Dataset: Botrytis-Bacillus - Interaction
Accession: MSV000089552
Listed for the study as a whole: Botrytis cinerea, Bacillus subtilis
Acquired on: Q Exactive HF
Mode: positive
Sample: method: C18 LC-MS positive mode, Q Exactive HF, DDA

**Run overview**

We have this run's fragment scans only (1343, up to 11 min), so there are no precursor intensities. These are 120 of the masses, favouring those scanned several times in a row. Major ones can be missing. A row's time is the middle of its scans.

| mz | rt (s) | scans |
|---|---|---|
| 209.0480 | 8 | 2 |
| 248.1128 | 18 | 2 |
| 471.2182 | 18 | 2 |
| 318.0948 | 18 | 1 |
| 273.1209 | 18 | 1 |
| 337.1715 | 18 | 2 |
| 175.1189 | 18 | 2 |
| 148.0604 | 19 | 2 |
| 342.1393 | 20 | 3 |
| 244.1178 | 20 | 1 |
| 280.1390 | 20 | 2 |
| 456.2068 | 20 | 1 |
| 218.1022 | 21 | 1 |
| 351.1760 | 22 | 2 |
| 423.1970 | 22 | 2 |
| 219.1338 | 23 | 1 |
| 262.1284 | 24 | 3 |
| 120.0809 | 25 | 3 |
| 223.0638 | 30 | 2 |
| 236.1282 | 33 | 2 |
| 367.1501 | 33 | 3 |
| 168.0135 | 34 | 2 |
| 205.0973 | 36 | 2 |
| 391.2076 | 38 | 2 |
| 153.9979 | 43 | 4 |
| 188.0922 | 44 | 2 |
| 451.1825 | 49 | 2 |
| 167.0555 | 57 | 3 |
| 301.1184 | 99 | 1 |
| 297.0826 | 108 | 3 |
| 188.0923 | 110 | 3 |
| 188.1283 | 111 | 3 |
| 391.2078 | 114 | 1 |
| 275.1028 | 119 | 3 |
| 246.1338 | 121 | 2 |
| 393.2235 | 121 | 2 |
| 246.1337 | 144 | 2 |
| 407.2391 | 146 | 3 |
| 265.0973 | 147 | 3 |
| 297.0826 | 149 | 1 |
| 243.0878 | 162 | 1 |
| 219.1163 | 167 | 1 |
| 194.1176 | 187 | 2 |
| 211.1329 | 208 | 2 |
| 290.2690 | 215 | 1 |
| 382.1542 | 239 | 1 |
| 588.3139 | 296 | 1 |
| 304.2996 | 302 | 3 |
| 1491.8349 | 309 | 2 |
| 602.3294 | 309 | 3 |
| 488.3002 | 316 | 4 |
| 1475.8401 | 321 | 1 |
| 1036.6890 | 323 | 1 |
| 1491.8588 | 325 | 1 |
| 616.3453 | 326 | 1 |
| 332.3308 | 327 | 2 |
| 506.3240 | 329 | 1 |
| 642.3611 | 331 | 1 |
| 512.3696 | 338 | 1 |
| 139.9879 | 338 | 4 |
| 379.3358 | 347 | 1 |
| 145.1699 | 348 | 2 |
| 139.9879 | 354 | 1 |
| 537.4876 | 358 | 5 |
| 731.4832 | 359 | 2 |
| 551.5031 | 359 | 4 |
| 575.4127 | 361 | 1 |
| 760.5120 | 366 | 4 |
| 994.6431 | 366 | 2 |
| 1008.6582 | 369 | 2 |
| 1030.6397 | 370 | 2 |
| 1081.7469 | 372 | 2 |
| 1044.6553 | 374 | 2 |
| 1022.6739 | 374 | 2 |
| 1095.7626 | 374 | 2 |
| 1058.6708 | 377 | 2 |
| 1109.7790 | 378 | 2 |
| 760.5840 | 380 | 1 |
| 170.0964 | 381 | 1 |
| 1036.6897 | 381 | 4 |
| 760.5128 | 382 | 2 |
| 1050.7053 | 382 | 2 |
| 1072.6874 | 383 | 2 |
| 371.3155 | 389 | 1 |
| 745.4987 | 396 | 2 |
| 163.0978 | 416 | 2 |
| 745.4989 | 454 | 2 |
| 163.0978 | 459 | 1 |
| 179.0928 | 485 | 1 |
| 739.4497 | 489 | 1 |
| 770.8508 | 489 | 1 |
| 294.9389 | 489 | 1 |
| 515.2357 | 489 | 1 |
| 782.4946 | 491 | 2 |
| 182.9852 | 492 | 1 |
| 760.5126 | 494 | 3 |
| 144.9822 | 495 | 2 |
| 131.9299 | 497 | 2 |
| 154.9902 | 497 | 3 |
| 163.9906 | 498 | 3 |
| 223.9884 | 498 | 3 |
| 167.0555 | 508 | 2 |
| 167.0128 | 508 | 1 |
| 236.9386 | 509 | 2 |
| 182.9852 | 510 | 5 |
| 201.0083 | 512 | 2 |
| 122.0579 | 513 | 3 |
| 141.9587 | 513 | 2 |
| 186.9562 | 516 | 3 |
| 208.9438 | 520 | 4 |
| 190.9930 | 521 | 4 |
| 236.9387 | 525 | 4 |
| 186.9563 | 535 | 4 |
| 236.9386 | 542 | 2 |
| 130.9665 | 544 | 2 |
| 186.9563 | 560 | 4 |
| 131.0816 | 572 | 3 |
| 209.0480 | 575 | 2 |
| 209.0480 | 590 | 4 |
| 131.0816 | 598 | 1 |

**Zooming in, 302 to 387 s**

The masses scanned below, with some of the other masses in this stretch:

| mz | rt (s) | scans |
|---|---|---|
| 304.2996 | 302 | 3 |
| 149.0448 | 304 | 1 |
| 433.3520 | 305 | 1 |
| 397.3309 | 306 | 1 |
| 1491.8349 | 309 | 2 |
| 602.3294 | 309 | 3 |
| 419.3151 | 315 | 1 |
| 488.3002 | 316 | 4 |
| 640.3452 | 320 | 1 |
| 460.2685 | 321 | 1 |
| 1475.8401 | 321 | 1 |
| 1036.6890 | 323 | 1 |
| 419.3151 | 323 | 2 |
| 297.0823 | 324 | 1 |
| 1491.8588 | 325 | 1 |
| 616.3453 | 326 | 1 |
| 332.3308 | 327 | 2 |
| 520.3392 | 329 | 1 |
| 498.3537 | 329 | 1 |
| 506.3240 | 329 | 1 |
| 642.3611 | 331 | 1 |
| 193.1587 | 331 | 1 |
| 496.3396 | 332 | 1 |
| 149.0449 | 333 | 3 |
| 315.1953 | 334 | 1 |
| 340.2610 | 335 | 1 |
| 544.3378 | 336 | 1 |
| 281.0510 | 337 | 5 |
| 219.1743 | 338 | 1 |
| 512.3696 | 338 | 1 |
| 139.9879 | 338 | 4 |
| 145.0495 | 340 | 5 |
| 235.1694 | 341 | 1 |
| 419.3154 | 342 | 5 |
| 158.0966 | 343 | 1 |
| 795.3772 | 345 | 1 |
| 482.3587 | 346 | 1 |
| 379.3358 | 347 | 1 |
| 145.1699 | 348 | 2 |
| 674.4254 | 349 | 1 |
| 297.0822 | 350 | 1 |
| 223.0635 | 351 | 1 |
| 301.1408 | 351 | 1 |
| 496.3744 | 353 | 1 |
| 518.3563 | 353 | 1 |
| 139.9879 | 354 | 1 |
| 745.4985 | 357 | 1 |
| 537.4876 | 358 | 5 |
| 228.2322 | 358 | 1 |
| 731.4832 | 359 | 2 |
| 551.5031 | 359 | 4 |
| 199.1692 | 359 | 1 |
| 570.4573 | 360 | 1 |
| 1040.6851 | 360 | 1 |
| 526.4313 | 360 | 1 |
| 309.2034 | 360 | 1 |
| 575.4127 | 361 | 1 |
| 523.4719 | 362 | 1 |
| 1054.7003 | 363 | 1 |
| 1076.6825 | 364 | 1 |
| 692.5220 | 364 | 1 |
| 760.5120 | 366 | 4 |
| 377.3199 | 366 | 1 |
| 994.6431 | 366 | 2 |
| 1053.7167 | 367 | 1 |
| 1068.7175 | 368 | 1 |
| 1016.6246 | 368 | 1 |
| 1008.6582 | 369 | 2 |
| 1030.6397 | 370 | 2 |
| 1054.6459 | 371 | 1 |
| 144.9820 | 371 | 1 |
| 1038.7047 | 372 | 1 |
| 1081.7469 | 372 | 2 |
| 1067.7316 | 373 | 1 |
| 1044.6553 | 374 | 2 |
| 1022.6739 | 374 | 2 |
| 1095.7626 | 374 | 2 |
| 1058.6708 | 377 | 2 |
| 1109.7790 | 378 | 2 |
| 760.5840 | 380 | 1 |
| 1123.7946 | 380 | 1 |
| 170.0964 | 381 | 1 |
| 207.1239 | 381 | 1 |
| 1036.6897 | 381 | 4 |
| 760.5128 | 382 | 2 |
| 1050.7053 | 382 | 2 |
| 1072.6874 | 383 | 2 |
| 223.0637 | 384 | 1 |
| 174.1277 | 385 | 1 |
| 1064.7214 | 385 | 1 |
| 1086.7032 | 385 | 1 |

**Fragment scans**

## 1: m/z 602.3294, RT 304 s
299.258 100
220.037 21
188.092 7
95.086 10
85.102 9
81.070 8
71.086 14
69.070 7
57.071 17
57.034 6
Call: Low-mass fragments fit 95.086 C7H11+, 85.102 C6H13+, 81.070 C6H9+, 71.086 C5H11+, 69.070 C5H9+. Ranked ion formulas (unconfirmed): C26H53NO12P+, score 0.35; C31H49NNaO9+, score 0.10.

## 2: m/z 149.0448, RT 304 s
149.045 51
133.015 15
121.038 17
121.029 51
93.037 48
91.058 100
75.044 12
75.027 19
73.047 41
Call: Losses from the precursor: C2H2O3 to 75.044. Low-mass fragments fit 75.044 C3H7O2+.

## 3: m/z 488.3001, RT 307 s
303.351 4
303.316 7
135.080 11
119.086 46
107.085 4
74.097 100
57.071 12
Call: Ranked ion formulas (unconfirmed): C28H42NO6+, score 0.77. If C28H42NO6+: fragment formulas: 135.080 C9H11O+, 119.086 C9H11+, 74.097 C4H12N+, 57.071 C4H9+.

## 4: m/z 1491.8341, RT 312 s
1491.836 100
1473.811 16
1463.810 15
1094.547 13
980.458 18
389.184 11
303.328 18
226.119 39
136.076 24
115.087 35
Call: Tentatively SNA-60-367-8, CCCCCCCCCCCCCCC(O)CC(=O)NC(CCC(=O)O)C(=O)NC(CCCN)C(=O)NC1Cc2ccc(cc2)OC(=O)C(C(C)C)NC(=O)C(Cc2ccc(O)cc2)NC(=O)C(CCC(N)=O)NC(=O)C2CCCN2C(=O)C(C(C)C)NC(=O)C(CCC(=O)O)NC(=O)C(C(C)O)NC1=O or a related isomer (C74H114N12O20, [M+H]+). Estimated probability 0.52.
Possible structures for C74H114N12O20 [M+H]+ (probability):
- SNA-60-367-8, CCCCCCCCCCCCCCC(O)CC(=O)NC(CCC(=O)O)C(=O)NC(CCCN)C(=O)NC1Cc2ccc(cc2)OC(=O)C(C(C)C)NC(=O)C(Cc2ccc(O)cc2)NC(=O)C(CCC(N)=O)NC(=O)C2CCCN2C(=O)C(C(C)C)NC(=O)C(CCC(=O)O)NC(=O)C(C(C)O)NC1=O, p=0.14
- Plipastatin B 1, CCCCCCCCCCCCCC(O)CC(=O)NC(CCC(=O)O)C(=O)NC(CCCN)C(=O)NC1Cc2ccc(cc2)OC(=O)C(C(C)CC)NC(=O)C(Cc2ccc(O)cc2)NC(=O)C(CCC(N)=O)NC(=O)C2CCCN2C(=O)C(C(C)C)NC(=O)C(CCC(=O)O)NC(=O)C(C(C)O)NC1=O, p=0.08
- SNA-60-367-9, CC(C)CCCCCCCCCCCC(O)CC(=O)NC(CCC(=O)O)C(=O)NC(CCCN)C(=O)NC1Cc2ccc(cc2)OC(=O)C(C(C)C)NC(=O)C(Cc2ccc(O)cc2)NC(=O)C(CCC(N)=O)NC(=O)C2CCCN2C(=O)C(C(C)C)NC(=O)C(CCC(=O)O)NC(=O)C(C(C)O)NC1=O, p=0.04
- SNA-60-367-5, CCC(C)C1N=C(O)C(Cc2ccc(O)cc2)N=C(O)C(CCC(N)=O)N=C(O)C2CCCN2C(=O)C(C(C)C)N=C(O)C(CCC(=O)O)N=C(O)C(C(C)O)N=C(O)C(NC(=O)C(CCCN)NC(=O)C(CCC(=O)O)NC(=O)CC(O)CCCCCCCCCCC(C)C)Cc2ccc(cc2)OC1=O, p=0.03
- other, p=0.71
Peak formulas, by exact mass:
- 115.087 C5H11N2O+
- 136.076 C8H10NO+
- 226.119 C10H16N3O3+
- 389.184 C20H21N8O+
- 1463.810 C72H111N12O20+ (loss of C2H4)
- 1491.836 C74H115N12O20+ precursor

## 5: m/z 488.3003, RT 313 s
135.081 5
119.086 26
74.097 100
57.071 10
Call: Best ion formula, uncertain: C28H42NO6+. A better scan would help confirm this. Estimated probability 0.81.
Peak formulas, by exact mass:
- 57.071 C4H9+
- 74.097 C4H12N+
- 119.086 C9H11+
- 135.081 C9H11O+

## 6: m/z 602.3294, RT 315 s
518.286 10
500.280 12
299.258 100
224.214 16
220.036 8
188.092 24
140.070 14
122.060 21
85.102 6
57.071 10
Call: Low-mass fragments fit 122.060 C7H8NO+, 85.102 C6H13+.

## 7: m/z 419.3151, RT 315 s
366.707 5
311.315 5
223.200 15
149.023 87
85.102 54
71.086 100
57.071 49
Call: C26H43O4+; most likely C26H42O4 as [M+H]+. No structure assigned. Estimated probability 0.97.
Peak formulas, by exact mass:
- 57.071 C4H9+
- 71.086 C5H11+
- 85.102 C6H13+
- 149.023 C8H5O3+

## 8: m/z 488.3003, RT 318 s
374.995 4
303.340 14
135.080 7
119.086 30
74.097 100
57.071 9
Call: Best ion formula, uncertain: C28H42NO6+. A better scan would help confirm this. Estimated probability 0.82.
Peak formulas, by exact mass:
- 57.071 C4H9+
- 74.097 C4H12N+
- 119.086 C9H11+
- 135.080 C9H11O+

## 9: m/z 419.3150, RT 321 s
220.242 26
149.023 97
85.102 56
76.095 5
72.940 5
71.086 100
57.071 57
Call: C26H43O4+; most likely C26H42O4 as [M+H]+. No structure assigned. Estimated probability 0.97. Class: Benzene and substituted derivatives.
Peak formulas, by exact mass:
- 57.071 C4H9+
- 71.086 C5H11+
- 85.102 C6H13+
- 149.023 C8H5O3+

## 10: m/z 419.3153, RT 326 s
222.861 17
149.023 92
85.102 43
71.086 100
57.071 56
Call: C26H43O4+; most likely C26H42O4 as [M+H]+. No structure assigned. Estimated probability 0.98.
Peak formulas, by exact mass:
- 57.071 C4H9+
- 71.086 C5H11+
- 85.102 C6H13+
- 149.023 C8H5O3+

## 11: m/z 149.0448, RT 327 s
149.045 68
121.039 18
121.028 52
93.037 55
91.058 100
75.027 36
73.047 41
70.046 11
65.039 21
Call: No annotation.

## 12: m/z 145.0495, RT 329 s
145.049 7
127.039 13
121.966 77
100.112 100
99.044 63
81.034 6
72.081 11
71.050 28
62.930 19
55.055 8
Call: The ion is C6H9O4+. Possibly formed in the source. Much of the strong signal is not assigned to this ion.

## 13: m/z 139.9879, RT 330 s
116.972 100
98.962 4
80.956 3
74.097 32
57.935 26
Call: Reads as inorganic or metal-containing ion. Estimated probability 0.80.

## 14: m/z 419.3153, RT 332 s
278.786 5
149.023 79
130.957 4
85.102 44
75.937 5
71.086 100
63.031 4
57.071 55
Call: C26H43O4+; most likely C26H42O4 as [M+H]+. No structure assigned. Estimated probability 0.97.
Peak formulas, by exact mass:
- 57.071 C4H9+
- 71.086 C5H11+
- 85.102 C6H13+
- 149.023 C8H5O3+

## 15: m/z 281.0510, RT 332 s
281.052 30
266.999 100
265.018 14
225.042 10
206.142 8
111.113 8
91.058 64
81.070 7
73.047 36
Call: Reads as siloxane background ion. Estimated probability 0.95.

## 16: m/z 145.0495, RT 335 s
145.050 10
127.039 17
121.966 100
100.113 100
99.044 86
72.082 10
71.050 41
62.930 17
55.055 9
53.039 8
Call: The ion is C6H9O4+. Possibly formed in the source. Much of the strong signal is not assigned to this ion.

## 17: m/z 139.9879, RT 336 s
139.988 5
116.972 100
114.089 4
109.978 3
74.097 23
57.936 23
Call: Reads as inorganic or metal-containing ion. Estimated probability 0.80.

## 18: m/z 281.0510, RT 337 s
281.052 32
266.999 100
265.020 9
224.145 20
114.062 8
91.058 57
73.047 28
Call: Reads as siloxane background ion. Estimated probability 0.95.

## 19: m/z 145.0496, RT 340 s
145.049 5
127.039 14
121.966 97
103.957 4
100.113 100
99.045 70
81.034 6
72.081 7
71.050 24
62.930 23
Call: The ion is C6H9O4+. Possibly formed in the source. Much of the strong signal is not assigned to this ion.

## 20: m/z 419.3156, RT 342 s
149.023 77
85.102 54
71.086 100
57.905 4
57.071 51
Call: C26H43O4+; most likely C26H42O4 as [M+H]+. No structure assigned. Estimated probability 0.98.
Peak formulas, by exact mass:
- 57.071 C4H9+
- 71.086 C5H11+
- 85.102 C6H13+
- 149.023 C8H5O3+

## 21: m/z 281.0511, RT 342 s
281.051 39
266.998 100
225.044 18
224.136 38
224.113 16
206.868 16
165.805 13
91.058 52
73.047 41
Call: Reads as siloxane background ion. Estimated probability 0.95.

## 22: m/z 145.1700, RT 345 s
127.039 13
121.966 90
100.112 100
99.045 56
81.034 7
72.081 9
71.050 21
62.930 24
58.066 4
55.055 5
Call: C8H21N2+; most likely C8H20N2 as [M+H]+. No structure assigned. Much of the strong signal is not assigned to this ion.

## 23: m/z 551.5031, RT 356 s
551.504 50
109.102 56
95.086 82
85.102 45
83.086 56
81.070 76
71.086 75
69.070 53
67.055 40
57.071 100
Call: Best ion formula, uncertain: C35H67O4+.
Peak formulas, by exact mass:
- 57.071 C4H9+
- 67.055 C5H7+
- 69.070 C5H9+
- 71.086 C5H11+
- 81.070 C6H9+
- 83.086 C6H11+
- 85.102 C6H13+
- 95.086 C7H11+
- 109.102 C8H13+
- 551.504 C35H67O4+ precursor

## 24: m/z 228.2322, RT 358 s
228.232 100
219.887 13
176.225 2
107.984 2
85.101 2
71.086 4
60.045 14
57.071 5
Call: C14H30NO+; most likely C14H29NO as [M+H]+. No structure assigned. Estimated probability 0.71.
Possible structures for C14H29NO [M+H]+ (probability):
- N-dodecylacetamide, CCCCCCCCCCCCNC(C)=O, p=0.10
- Tetradecanamide, CCCCCCCCCCCCCC(N)=O, p=0.03
- CC(=O)NCCCCCCCCCC(C)C (in silico), p=0.03
- other, p=0.84
Peak formulas, by exact mass:
- 57.071 C4H9+
- 60.045 C2H6NO+
- 71.086 C5H11+
- 85.101 C6H13+
- 228.232 C14H30NO+ precursor

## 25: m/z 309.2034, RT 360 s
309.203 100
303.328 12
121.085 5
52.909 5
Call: The ion is C16H30NaO4+. A better scan would help confirm this.

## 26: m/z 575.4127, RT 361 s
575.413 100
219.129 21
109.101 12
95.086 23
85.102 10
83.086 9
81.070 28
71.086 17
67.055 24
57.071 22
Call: Best ion formula, uncertain: C29H60NaO9+. Another ion of the same compound would help confirm this. Estimated probability 0.75.
Peak formulas, by exact mass:
- 57.071 C4H9+
- 67.055 C5H7+
- 71.086 C5H11+
- 81.070 C6H9+
- 83.086 C6H11+
- 85.102 C6H13+
- 95.086 C7H11+
- 109.101 C8H13+
- 575.413 C29H60NaO9+ precursor

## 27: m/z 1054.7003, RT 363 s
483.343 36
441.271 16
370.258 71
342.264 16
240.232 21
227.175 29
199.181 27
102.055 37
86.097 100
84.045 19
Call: Tentatively CCC(C)CCCCCCCCC(O)CC(=O)NC(CCC(=O)O)C(=O)NC(CC(C)C)C(=O)NC(CC(C)C)C(=O)NC(C(=O)NC(CC(=O)O)C(=O)NC(CC(C)C)C(=O)NC(CC(C)C)C(=O)O)C(C)C or a related isomer (C53H95N7O14, [M+H]+). Estimated probability 0.52. Class: Carboxylic acids and derivatives.
Possible structures for C53H95N7O14 [M+H]+ (probability):
- CCC(C)CCCCCCCCC(O)CC(=O)NC(CCC(=O)O)C(=O)NC(CC(C)C)C(=O)NC(CC(C)C)C(=O)NC(C(=O)NC(CC(=O)O)C(=O)NC(CC(C)C)C(=O)NC(CC(C)C)C(=O)O)C(C)C, p=0.19
- CC(C)CCCCCCCCCC(O)CC(=O)NC(CCC(=O)O)C(=O)NC(CC(C)C)C(=O)NC(CC(C)C)C(=O)NC(C(=O)NC(CC(=O)O)C(=O)NC(CC(C)C)C(=O)NC(CC(C)C)C(=O)O)C(C)C, p=0.12
- Gageostatin B, CCC(C)CC(C)CCCCCC(O)CC(=O)NC(CCC(=O)O)C(=O)NC(CC(C)C)C(=O)NC(CC(C)C)C(=O)NC(C(=O)NC(CC(=O)O)C(=O)NC(CC(C)C)C(=O)NC(CC(C)C)C(=O)O)C(C)C, p=0.05
- other, p=0.64
Peak formulas, by exact mass:
- 84.045 C4H6NO+
- 86.097 C5H12N+
- 102.055 C4H8NO2+
- 199.181 C11H23N2O+
- 227.175 C12H23N2O2+
- 240.232 C15H30NO+
- 342.264 C19H36NO4+
- 483.343 C26H47N2O6+

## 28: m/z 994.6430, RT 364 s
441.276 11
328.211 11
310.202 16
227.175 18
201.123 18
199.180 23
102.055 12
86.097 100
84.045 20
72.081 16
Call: C50H88N7O13+; most likely C50H87N7O13 as [M+H]+. No structure assigned. Estimated probability 0.95. Class: Peptidomimetics.
Possible structures for C50H87N7O13 [M+H]+ (probability):
- CCCCCCCCCC1CC(=O)NC(CCC(=O)O)C(=O)NC(CC(C)C)C(=O)NC(CC(C)C)C(=O)NC(C(C)C)C(=O)NC(CC(=O)O)C(=O)NC(CC(C)C)C(=O)NC(CC(C)C)C(=O)O1, p=0.23
- Lipopeptide NO, CC(C)CCCCCCC1CC(=O)NC(CCC(=O)O)C(=O)NC(CC(C)C)C(=O)NC(CC(C)C)C(=O)NC(C(C)C)C(=O)NC(CC(=O)O)C(=O)NC(CC(C)C)C(=O)NC(CC(C)C)C(=O)O1, p=0.20
- other, p=0.57
Peak formulas, by exact mass:
- 72.081 C4H10N+
- 84.045 C4H6NO+
- 86.097 C5H12N+
- 102.055 C4H8NO2+
- 199.180 C11H23N2O+
- 201.123 C9H17N2O3+
- 227.175 C12H23N2O2+
- 310.202 C17H28NO4+

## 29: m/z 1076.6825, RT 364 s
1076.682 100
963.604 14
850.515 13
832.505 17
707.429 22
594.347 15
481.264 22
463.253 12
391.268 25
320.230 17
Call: Comes out with scan 27, and the two masses fit one molecule, C53H95N7O14, as [M+H]+ there and [M+Na]+ here. That would make the ion C53H95N7NaO14+.
Possible structures for C53H95N7O14 [M+Na]+ (probability):
- CC(C)CCCCCCCCCC(O)CC(=O)NC(CCC(=O)O)C(=O)NC(CC(C)C)C(=O)NC(CC(C)C)C(=O)NC(C(=O)NC(CC(=O)O)C(=O)NC(CC(C)C)C(=O)NC(CC(C)C)C(=O)O)C(C)C, p=0.14
- CCC(C)CCCCCCCCC(O)CC(=O)NC(CCC(=O)O)C(=O)NC(CC(C)C)C(=O)NC(CC(C)C)C(=O)NC(C(=O)NC(CC(=O)O)C(=O)NC(CC(C)C)C(=O)NC(CC(C)C)C(=O)O)C(C)C, p=0.13
- Gageostatin B, CCC(C)CC(C)CCCCCC(O)CC(=O)NC(CCC(=O)O)C(=O)NC(CC(C)C)C(=O)NC(CC(C)C)C(=O)NC(C(=O)NC(CC(=O)O)C(=O)NC(CC(C)C)C(=O)NC(CC(C)C)C(=O)O)C(C)C, p=0.03
- other, p=0.70
Peak formulas, by exact mass:
- 320.230 C13H30N5O4+
- 1076.682 C53H95N7NaO14+ precursor

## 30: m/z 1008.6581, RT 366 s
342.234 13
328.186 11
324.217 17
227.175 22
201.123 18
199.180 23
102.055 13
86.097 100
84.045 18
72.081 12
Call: C51H90N7O13+; most likely C51H89N7O13 as [M+H]+. No structure assigned. Estimated probability 0.99. Class: Peptidomimetics.
Peak formulas, by exact mass:
- 72.081 C4H10N+
- 84.045 C4H6NO+
- 86.097 C5H12N+
- 102.055 C4H8NO2+
- 199.180 C11H23N2O+
- 201.123 C9H17N2O3+
- 227.175 C12H23N2O2+
- 324.217 C18H30NO4+
- 342.234 C26H30+•

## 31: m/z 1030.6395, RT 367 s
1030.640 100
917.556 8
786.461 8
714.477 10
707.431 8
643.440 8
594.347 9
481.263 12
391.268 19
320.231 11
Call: Comes out with scan 30, and together they fit one molecule, C51H89N7O13, as [M+H]+ there and [M+Na]+ here. The ion is then C51H89N7NaO13+.
Possible structures for C51H89N7O13 [M+Na]+ (probability):
- Surfactin A, CC(C)CCCCCCCC1CC(=O)NC(CCC(=O)O)C(=O)NC(CC(C)C)C(=O)NC(CC(C)C)C(=O)NC(C(C)C)C(=O)NC(CC(=O)O)C(=O)NC(CC(C)C)C(=O)NC(CC(C)C)C(=O)O1, p=0.10
- CCC(C)C1NC(=O)C(CC(C)C)NC(=O)C(CC(=O)O)NC(=O)C(C(C)C)NC(=O)C(CC(C)C)NC(=O)C(CC(C)C)NC(=O)C(CCC(=O)O)NC(=O)CC(CCCCCCCC(C)C)OC1=O, p=0.10
- CCC(C)CCCCCCC1CC(=O)NC(CCC(=O)O)C(=O)NC(CC(C)C)C(=O)NC(CC(C)C)C(=O)NC(C(C)C)C(=O)NC(CC(=O)O)C(=O)NC(CC(C)C)C(=O)NC(C(C)CC)C(=O)O1, p=0.09
- Gageostatin C, CCC(C)CC(C)CCCC=CC(=O)NC(CCC(=O)O)C(=O)NC(CC(C)C)C(=O)NC(CC(C)C)C(=O)NC(C(=O)NC(CC(=O)O)C(=O)NC(CC(C)C)C(=O)NC(CC(C)C)C(=O)O)C(C)C, p=0.08
- CCC(C)CCCCCCC1CC(=O)NC(CCC(=O)O)C(=O)NC(CC(C)C)C(=O)NC(CC(C)C)C(=O)NC(C(C)C)C(=O)NC(CC(=O)O)C(=O)NC(CC(C)C)C(=O)NC(CC(C)C)C(=O)O1, p=0.05
- other, p=0.58
Peak formulas, by exact mass:
- 917.556 C45H78N6NaO12+
- 1030.640 C51H89N7NaO13+ precursor

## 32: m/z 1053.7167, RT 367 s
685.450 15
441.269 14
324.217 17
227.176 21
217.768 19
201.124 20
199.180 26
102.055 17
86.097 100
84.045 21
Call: Tentatively CCCCCCCCCCCCC1CC(=O)NC(CCC(=O)O)C(=O)NC(CC(C)C)C(=O)NC(CC(C)C)C(=O)NC(C(C)C)C(=O)NC(CC(=O)O)C(=O)NC(CC(C)C)C(=O)NC(CC(C)C)C(=O)O1 or a related isomer (C53H93N7O13, [M+NH4]+). Estimated probability 0.52.
Peak formulas, by exact mass:
- 84.045 C4H6NO+
- 86.097 C5H12N+
- 102.055 C4H8NO2+
- 199.180 C11H23N2O+
- 201.124 C9H17N2O3+
- 227.176 C12H23N2O2+
- 324.217 C18H30NO4+

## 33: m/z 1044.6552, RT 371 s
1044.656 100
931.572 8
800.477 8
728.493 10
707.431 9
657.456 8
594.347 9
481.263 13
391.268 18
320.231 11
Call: Neutral formula C52H91N7O13 ([M+Na]+); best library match Surfactin B, SMILES CC(C)CCCCCCCCC1CC(=O)NC(CCC(=O)O)C(=O)NC(CC(C)C)C(=O)NC(CC(C)C)C(=O)NC(C(C)C)C(=O)NC(CC(=O)O)C(=O)NC(CC(C)C)C(=O)NC(CC(C)C)C(=O)O1. Branching and double-bond position are not determined by this spectrum.
Peak formulas, by exact mass:
- 931.572 C46H80N6NaO12+
- 1044.656 C52H91N7NaO13+ precursor

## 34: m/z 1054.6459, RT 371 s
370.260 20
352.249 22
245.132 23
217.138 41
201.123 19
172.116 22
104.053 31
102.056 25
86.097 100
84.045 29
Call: Low-mass fragments fit 102.056 C4H8NO2+, 86.097 C5H12N+, 84.045 C4H6NO+.

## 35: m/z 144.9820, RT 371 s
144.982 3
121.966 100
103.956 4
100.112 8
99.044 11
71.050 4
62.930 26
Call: Reads as inorganic or metal-containing ion. Estimated probability 0.80.

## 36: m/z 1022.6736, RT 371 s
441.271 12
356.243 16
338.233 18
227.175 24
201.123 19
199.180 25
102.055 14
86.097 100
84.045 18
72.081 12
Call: Comes out with scan 33, and the two masses fit one molecule, C52H91N7O13, as [M+Na]+ there and [M+H]+ here. So this ion is probably C52H92N7O13+.
Peak formulas, by exact mass:
- 72.081 C4H10N+
- 84.045 C4H6NO+
- 86.097 C5H12N+
- 102.055 C4H8NO2+
- 199.180 C11H23N2O+
- 201.123 C9H17N2O3+
- 227.175 C12H23N2O2+
- 338.233 C19H32NO4+
- 356.243 C19H34NO5+

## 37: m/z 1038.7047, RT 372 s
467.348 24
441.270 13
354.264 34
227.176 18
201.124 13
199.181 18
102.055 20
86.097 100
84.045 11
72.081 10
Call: Tentatively CC(C)CCCCCCCCCCCC(=O)NC(CCC(=O)O)C(=O)NC(CC(C)C)C(=O)NC(CC(C)C)C(=O)NC(C(=O)NC(CC(=O)O)C(=O)NC(CC(C)C)C(=O)NC(CC(C)C)C(=O)O)C(C)C or a related isomer (C53H95N7O13, [M+H]+). Estimated probability 0.51.
Possible structures for C53H95N7O13 [M+H]+ (probability):
- CC(C)CCCCCCCCCCCC(=O)NC(CCC(=O)O)C(=O)NC(CC(C)C)C(=O)NC(CC(C)C)C(=O)NC(C(=O)NC(CC(=O)O)C(=O)NC(CC(C)C)C(=O)NC(CC(C)C)C(=O)O)C(C)C, p=0.24
- CCCCCCCCCCCCCCC(=O)NC(CCC(=O)O)C(=O)NC(CC(C)C)C(=O)NC(CC(C)C)C(=O)NC(C(=O)NC(CC(=O)O)C(=O)NC(CC(C)C)C(=O)NC(CC(C)C)C(=O)O)C(C)C (in silico), p=0.03
- other, p=0.73
Peak formulas, by exact mass:
- 72.081 C4H10N+
- 84.045 C4H6NO+
- 86.097 C5H12N+
- 102.055 C4H8NO2+
- 199.181 C11H23N2O+
- 201.124 C9H17N2O3+
- 227.176 C12H23N2O2+
- 354.264 C20H36NO4+

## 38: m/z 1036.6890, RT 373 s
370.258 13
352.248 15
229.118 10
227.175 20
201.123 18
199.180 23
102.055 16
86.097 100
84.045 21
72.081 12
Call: C53H94N7O13+; most likely C53H93N7O13 as [M+H]+. No structure assigned. Estimated probability 1.00.
Peak formulas, by exact mass:
- 72.081 C4H10N+
- 84.045 C4H6NO+
- 86.097 C5H12N+
- 102.055 C4H8NO2+
- 199.180 C11H23N2O+
- 201.123 C9H17N2O3+
- 227.175 C12H23N2O2+
- 229.118 C10H17N2O4+
- 352.248 C20H34NO4+

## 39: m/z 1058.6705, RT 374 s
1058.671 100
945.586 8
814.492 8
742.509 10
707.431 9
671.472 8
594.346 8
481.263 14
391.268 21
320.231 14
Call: Comes out with scan 38, and the two masses fit one molecule, C53H93N7O13, as [M+H]+ there and [M+Na]+ here. That would make the ion C53H93N7NaO13+.

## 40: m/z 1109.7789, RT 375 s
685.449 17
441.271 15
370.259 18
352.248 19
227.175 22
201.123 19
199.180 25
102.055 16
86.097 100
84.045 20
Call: C57H105N8O13+; most likely C57H101N7O13 as [M+NH4]+. No structure assigned. Estimated probability 0.89.
Peak formulas, by exact mass:
- 84.045 C4H6NO+
- 86.097 C5H12N+
- 102.055 C4H8NO2+
- 199.180 C11H23N2O+
- 201.123 C9H17N2O3+
- 227.175 C12H23N2O2+

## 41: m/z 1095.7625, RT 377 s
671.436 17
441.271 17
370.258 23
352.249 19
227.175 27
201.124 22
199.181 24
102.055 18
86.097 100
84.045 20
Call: Best ion formula, uncertain: C56H103N8O13+. Estimated probability 0.53.
Peak formulas, by exact mass:
- 84.045 C4H6NO+
- 86.097 C5H12N+
- 102.055 C4H8NO2+
- 199.181 C11H23N2O+
- 201.124 C9H17N2O3+

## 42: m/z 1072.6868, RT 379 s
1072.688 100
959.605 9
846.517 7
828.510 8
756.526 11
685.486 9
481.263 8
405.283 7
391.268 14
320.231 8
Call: C54H95N7NaO13+; most likely C54H95N7O13 as [M+Na]+. No structure assigned. Estimated probability 0.97. Class: Peptidomimetics.
Possible structures for C54H95N7O13 [M+Na]+ (probability):
- CCC(C)CCCCCCCCC1CC(=O)NC(CCC(=O)OC)C(=O)NC(CC(C)C)C(=O)NC(CC(C)C)C(=O)NC(C(C)C)C(=O)NC(CC(=O)O)C(=O)NC(CC(C)C)C(=O)NC(CC(C)C)C(=O)O1, p=0.08
- Surfactin D, CC(C)CCCCCCCCCCC1CC(=O)NC(CCC(=O)O)C(=O)NC(CC(C)C)C(=O)NC(CC(C)C)C(=O)NC(C(C)C)C(=O)NC(CC(=O)O)C(=O)NC(CC(C)C)C(=O)NC(CC(C)C)C(=O)O1, p=0.04
- CCC(C)C1NC(=O)C(CC(C)C)NC(=O)C(CC(=O)O)NC(=O)C(C(C)C)NC(=O)C(CC(C)C)NC(=O)C(CC(C)C)NC(=O)C(CCC(=O)O)NC(=O)CC(CCCCCCCCCCC(C)C)OC1=O (in silico), p=0.03
- other, p=0.85
Peak formulas, by exact mass:
- 320.231 C16H31N3NaO2+
- 846.517 C37H73N7NaO13+
- 1072.688 C54H95N7NaO13+ precursor

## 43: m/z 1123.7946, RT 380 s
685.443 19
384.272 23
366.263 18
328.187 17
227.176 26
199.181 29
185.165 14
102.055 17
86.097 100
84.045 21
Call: C58H107N8O13+; most likely C58H103N7O13 as [M+NH4]+. No structure assigned. Estimated probability 0.79.
Peak formulas, by exact mass:
- 84.045 C4H6NO+
- 86.097 C5H12N+
- 102.055 C4H8NO2+
- 185.165 C10H21N2O+
- 199.181 C11H23N2O+
- 227.176 C12H23N2O2+
- 328.187 C15H26N3O5+
- 366.263 C17H32N7O2+
- 685.443 C39H61N2O8+

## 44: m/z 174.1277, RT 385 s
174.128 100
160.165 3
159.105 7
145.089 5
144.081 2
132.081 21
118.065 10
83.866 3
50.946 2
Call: Likely 2,2,4-Trimethyl-1,2-dihydroquinoline, CC1=CC(C)(C)Nc2ccccc21 (C12H15N, [M+H]+). Estimated probability 0.84.
Possible structures for C12H15N [M+H]+ (probability):
- 2,2,4-Trimethyl-1,2-dihydroquinoline, CC1=CC(C)(C)Nc2ccccc21, p=0.84
- other, p=0.16
Peak formulas, by exact mass:
- 118.065 C8H8N+ (loss of C4H8)
- 132.081 C9H10N+ (loss of C3H6)
- 144.081 C10H10N+ (loss of C2H6)
- 145.089 C10H11N+•
- 159.105 C11H13N+•
- 174.128 C12H16N+ precursor

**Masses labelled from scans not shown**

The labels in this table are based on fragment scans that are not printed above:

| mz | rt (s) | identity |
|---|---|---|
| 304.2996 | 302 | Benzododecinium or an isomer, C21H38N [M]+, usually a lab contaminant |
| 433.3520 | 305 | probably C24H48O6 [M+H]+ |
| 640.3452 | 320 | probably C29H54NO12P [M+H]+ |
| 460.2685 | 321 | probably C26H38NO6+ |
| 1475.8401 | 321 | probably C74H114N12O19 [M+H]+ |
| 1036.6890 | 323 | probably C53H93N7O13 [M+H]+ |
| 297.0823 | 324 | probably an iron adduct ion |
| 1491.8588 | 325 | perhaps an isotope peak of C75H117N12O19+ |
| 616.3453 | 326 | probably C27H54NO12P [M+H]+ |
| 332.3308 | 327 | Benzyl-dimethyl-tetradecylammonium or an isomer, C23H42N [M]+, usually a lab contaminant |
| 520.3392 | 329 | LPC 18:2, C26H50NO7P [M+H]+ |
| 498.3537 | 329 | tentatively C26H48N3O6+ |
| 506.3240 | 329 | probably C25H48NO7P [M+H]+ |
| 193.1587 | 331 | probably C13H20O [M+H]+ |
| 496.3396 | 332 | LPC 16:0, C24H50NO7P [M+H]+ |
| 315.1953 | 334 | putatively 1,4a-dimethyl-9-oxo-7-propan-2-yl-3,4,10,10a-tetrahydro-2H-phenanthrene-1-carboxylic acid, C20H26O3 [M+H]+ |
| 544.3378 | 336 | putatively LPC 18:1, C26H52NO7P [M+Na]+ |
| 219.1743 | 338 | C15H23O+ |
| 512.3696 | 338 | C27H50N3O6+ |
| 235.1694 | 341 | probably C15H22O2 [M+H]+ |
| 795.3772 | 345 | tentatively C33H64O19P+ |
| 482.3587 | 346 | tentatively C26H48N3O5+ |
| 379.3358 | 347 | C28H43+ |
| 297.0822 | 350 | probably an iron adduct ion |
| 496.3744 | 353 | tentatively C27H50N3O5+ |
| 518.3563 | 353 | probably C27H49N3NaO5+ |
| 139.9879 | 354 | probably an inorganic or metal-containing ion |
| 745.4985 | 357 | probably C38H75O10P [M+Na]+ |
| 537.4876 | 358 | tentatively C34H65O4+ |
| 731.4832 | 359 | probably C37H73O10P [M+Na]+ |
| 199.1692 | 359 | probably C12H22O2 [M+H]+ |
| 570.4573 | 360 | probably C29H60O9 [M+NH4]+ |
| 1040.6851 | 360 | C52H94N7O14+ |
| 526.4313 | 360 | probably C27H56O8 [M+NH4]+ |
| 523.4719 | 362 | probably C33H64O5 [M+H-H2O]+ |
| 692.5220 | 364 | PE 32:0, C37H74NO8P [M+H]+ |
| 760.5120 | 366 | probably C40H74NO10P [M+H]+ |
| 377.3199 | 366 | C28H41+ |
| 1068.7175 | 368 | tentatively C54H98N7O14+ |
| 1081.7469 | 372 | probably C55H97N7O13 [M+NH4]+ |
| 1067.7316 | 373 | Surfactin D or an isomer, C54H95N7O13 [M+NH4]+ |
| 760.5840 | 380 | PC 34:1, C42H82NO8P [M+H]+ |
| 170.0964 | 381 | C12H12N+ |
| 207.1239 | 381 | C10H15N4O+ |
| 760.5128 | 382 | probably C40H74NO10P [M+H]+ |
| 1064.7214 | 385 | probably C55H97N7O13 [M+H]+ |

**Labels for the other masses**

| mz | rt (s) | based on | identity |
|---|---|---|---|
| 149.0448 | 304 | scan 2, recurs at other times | unassigned (perhaps background, or a peak's tail) |
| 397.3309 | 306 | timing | probably [M+H-2H2O]+ of the molecule that gives 433.3520 (C24H48O6) |
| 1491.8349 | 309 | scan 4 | tentatively SNA-60-367-8 or an isomer, C74H114N12O20 [M+H]+ |
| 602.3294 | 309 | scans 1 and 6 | unassigned |
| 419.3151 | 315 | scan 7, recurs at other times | probably C26H42O4 [M+H]+ (perhaps background, or a peak's tail) |
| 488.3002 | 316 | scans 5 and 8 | tentatively C28H42NO6+ |
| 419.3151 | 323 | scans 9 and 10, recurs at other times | probably C26H42O4 [M+H]+ (perhaps background, or a peak's tail) |
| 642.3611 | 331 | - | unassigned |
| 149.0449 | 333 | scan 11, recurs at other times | unassigned (perhaps background, or a peak's tail) |
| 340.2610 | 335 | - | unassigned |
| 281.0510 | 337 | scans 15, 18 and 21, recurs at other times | probably a siloxane background ion (perhaps background, or a peak's tail) |
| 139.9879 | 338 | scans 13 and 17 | probably an inorganic or metal-containing ion |
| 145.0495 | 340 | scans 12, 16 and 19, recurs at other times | probably C6H9O4+ (the spectrum may be mixed) (perhaps background, or a peak's tail) |
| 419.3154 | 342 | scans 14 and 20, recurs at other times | probably C26H42O4 [M+H]+ (perhaps background, or a peak's tail) |
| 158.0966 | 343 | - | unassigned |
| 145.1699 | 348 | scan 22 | probably C8H20N2 [M+H]+ (the spectrum may be mixed) |
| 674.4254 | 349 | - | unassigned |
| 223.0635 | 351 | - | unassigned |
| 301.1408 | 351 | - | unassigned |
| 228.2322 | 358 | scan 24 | probably C14H29NO [M+H]+ |
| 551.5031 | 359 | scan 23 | tentatively C35H67O4+ |
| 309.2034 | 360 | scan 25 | probably C16H30NaO4+ |
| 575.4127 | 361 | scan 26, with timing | probably [M+Na]+ of the molecule that gives 570.4573 (C29H60O9) |
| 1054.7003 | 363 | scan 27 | tentatively CCC(C)CCCCCCCCC(O)CC(=O)NC(CCC(=O)O)C(=O)NC(CC(C)C)C(=O)NC(CC(C)C)C(=O)NC(C(=O)NC(CC(=O)O)C(=O)NC(CC(C)C)C(=O)NC(CC(C)C)C(=O)O)C(C)C or an isomer, C53H95N7O14 [M+H]+ |
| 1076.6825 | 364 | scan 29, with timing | probably [M+Na]+ of the molecule that gives 1054.7003 (C53H95N7O14) |
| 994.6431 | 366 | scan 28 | probably C50H87N7O13 [M+H]+ |
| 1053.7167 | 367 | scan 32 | tentatively CCCCCCCCCCCCC1CC(=O)NC(CCC(=O)O)C(=O)NC(CC(C)C)C(=O)NC(CC(C)C)C(=O)NC(C(C)C)C(=O)NC(CC(=O)O)C(=O)NC(CC(C)C)C(=O)NC(CC(C)C)C(=O)O1 or an isomer, C53H93N7O13 [M+NH4]+ |
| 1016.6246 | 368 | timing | probably [M+Na]+ of the molecule that gives 994.6431 (C50H87N7O13) |
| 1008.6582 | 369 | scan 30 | probably C51H89N7O13 [M+H]+ |
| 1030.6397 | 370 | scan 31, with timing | probably [M+Na]+ of the molecule that gives 1008.6582 (C51H89N7O13) |
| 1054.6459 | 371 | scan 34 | unassigned |
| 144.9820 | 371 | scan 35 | probably an inorganic or metal-containing ion |
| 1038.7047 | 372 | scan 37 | tentatively CC(C)CCCCCCCCCCCC(=O)NC(CCC(=O)O)C(=O)NC(CC(C)C)C(=O)NC(CC(C)C)C(=O)NC(C(=O)NC(CC(=O)O)C(=O)NC(CC(C)C)C(=O)NC(CC(C)C)C(=O)O)C(C)C or an isomer, C53H95N7O13 [M+H]+ |
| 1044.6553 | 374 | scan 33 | putatively Surfactin B or an isomer, C52H91N7O13 [M+Na]+ |
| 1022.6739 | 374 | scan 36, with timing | probably [M+H]+ of the molecule that gives 1044.6553 (putatively Surfactin B or an isomer) |
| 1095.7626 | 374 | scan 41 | tentatively C56H103N8O13+ |
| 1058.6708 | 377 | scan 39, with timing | probably [M+Na]+ of the molecule that gives 1036.6897 (C53H93N7O13) |
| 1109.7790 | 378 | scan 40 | probably C57H101N7O13 [M+NH4]+ |
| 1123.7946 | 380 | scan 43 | probably C58H103N7O13 [M+NH4]+ |
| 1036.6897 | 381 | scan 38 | probably C53H93N7O13 [M+H]+ |
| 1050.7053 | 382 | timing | probably [M+H]+ of the molecule that gives 1072.6874 (C54H95N7O13) |
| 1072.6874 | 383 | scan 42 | probably C54H95N7O13 [M+Na]+ |
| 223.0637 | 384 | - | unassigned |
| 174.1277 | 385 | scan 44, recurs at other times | likely 2,2,4-Trimethyl-1,2-dihydroquinoline, C12H15N [M+H]+, usually a lab contaminant (perhaps background, or a peak's tail) |
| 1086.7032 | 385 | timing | probably [M+Na]+ of the molecule that gives 1064.7214 (C55H97N7O13) |

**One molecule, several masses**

- At 305 s, 2 masses probably come from one molecule, C24H48O6: 433.3520 [M+H]+ and 397.3309 [M+H-2H2O]+.
- At 360 s, 2 masses probably come from one molecule, C29H60O9: 570.4573 [M+NH4]+ and 575.4127 [M+Na]+.
- At 363 s, 2 masses probably come from one molecule, tentatively CCC(C)CCCCCCCCC(O)CC(=O)NC(CCC(=O)O)C(=O)NC(CC(C)C)C(=O)NC(CC(C)C)C(=O)NC(C(=O)NC(CC(=O)O)C(=O)NC(CC(C)C)C(=O)NC(CC(C)C)C(=O)O)C(C)C or an isomer (C53H95N7O14): 1054.7003 [M+H]+ and 1076.6825 [M+Na]+.
- At 366 s, 2 masses probably come from one molecule, C50H87N7O13: 994.6431 [M+H]+ and 1016.6246 [M+Na]+.
- At 369 s, 2 masses probably come from one molecule, C51H89N7O13: 1008.6582 [M+H]+ and 1030.6397 [M+Na]+.
- At 374 s, 2 masses probably come from one molecule, putatively Surfactin B or an isomer (C52H91N7O13): 1044.6553 [M+Na]+ and 1022.6739 [M+H]+.
- At 381 s, 2 masses probably come from one molecule, C53H93N7O13: 1036.6897 [M+H]+ and 1058.6708 [M+Na]+.
- At 383 s, 2 masses probably come from one molecule, C54H95N7O13: 1072.6874 [M+Na]+ and 1050.7053 [M+H]+.
- At 385 s, 2 masses probably come from one molecule, C55H97N7O13: 1064.7214 [M+H]+ and 1086.7032 [M+Na]+.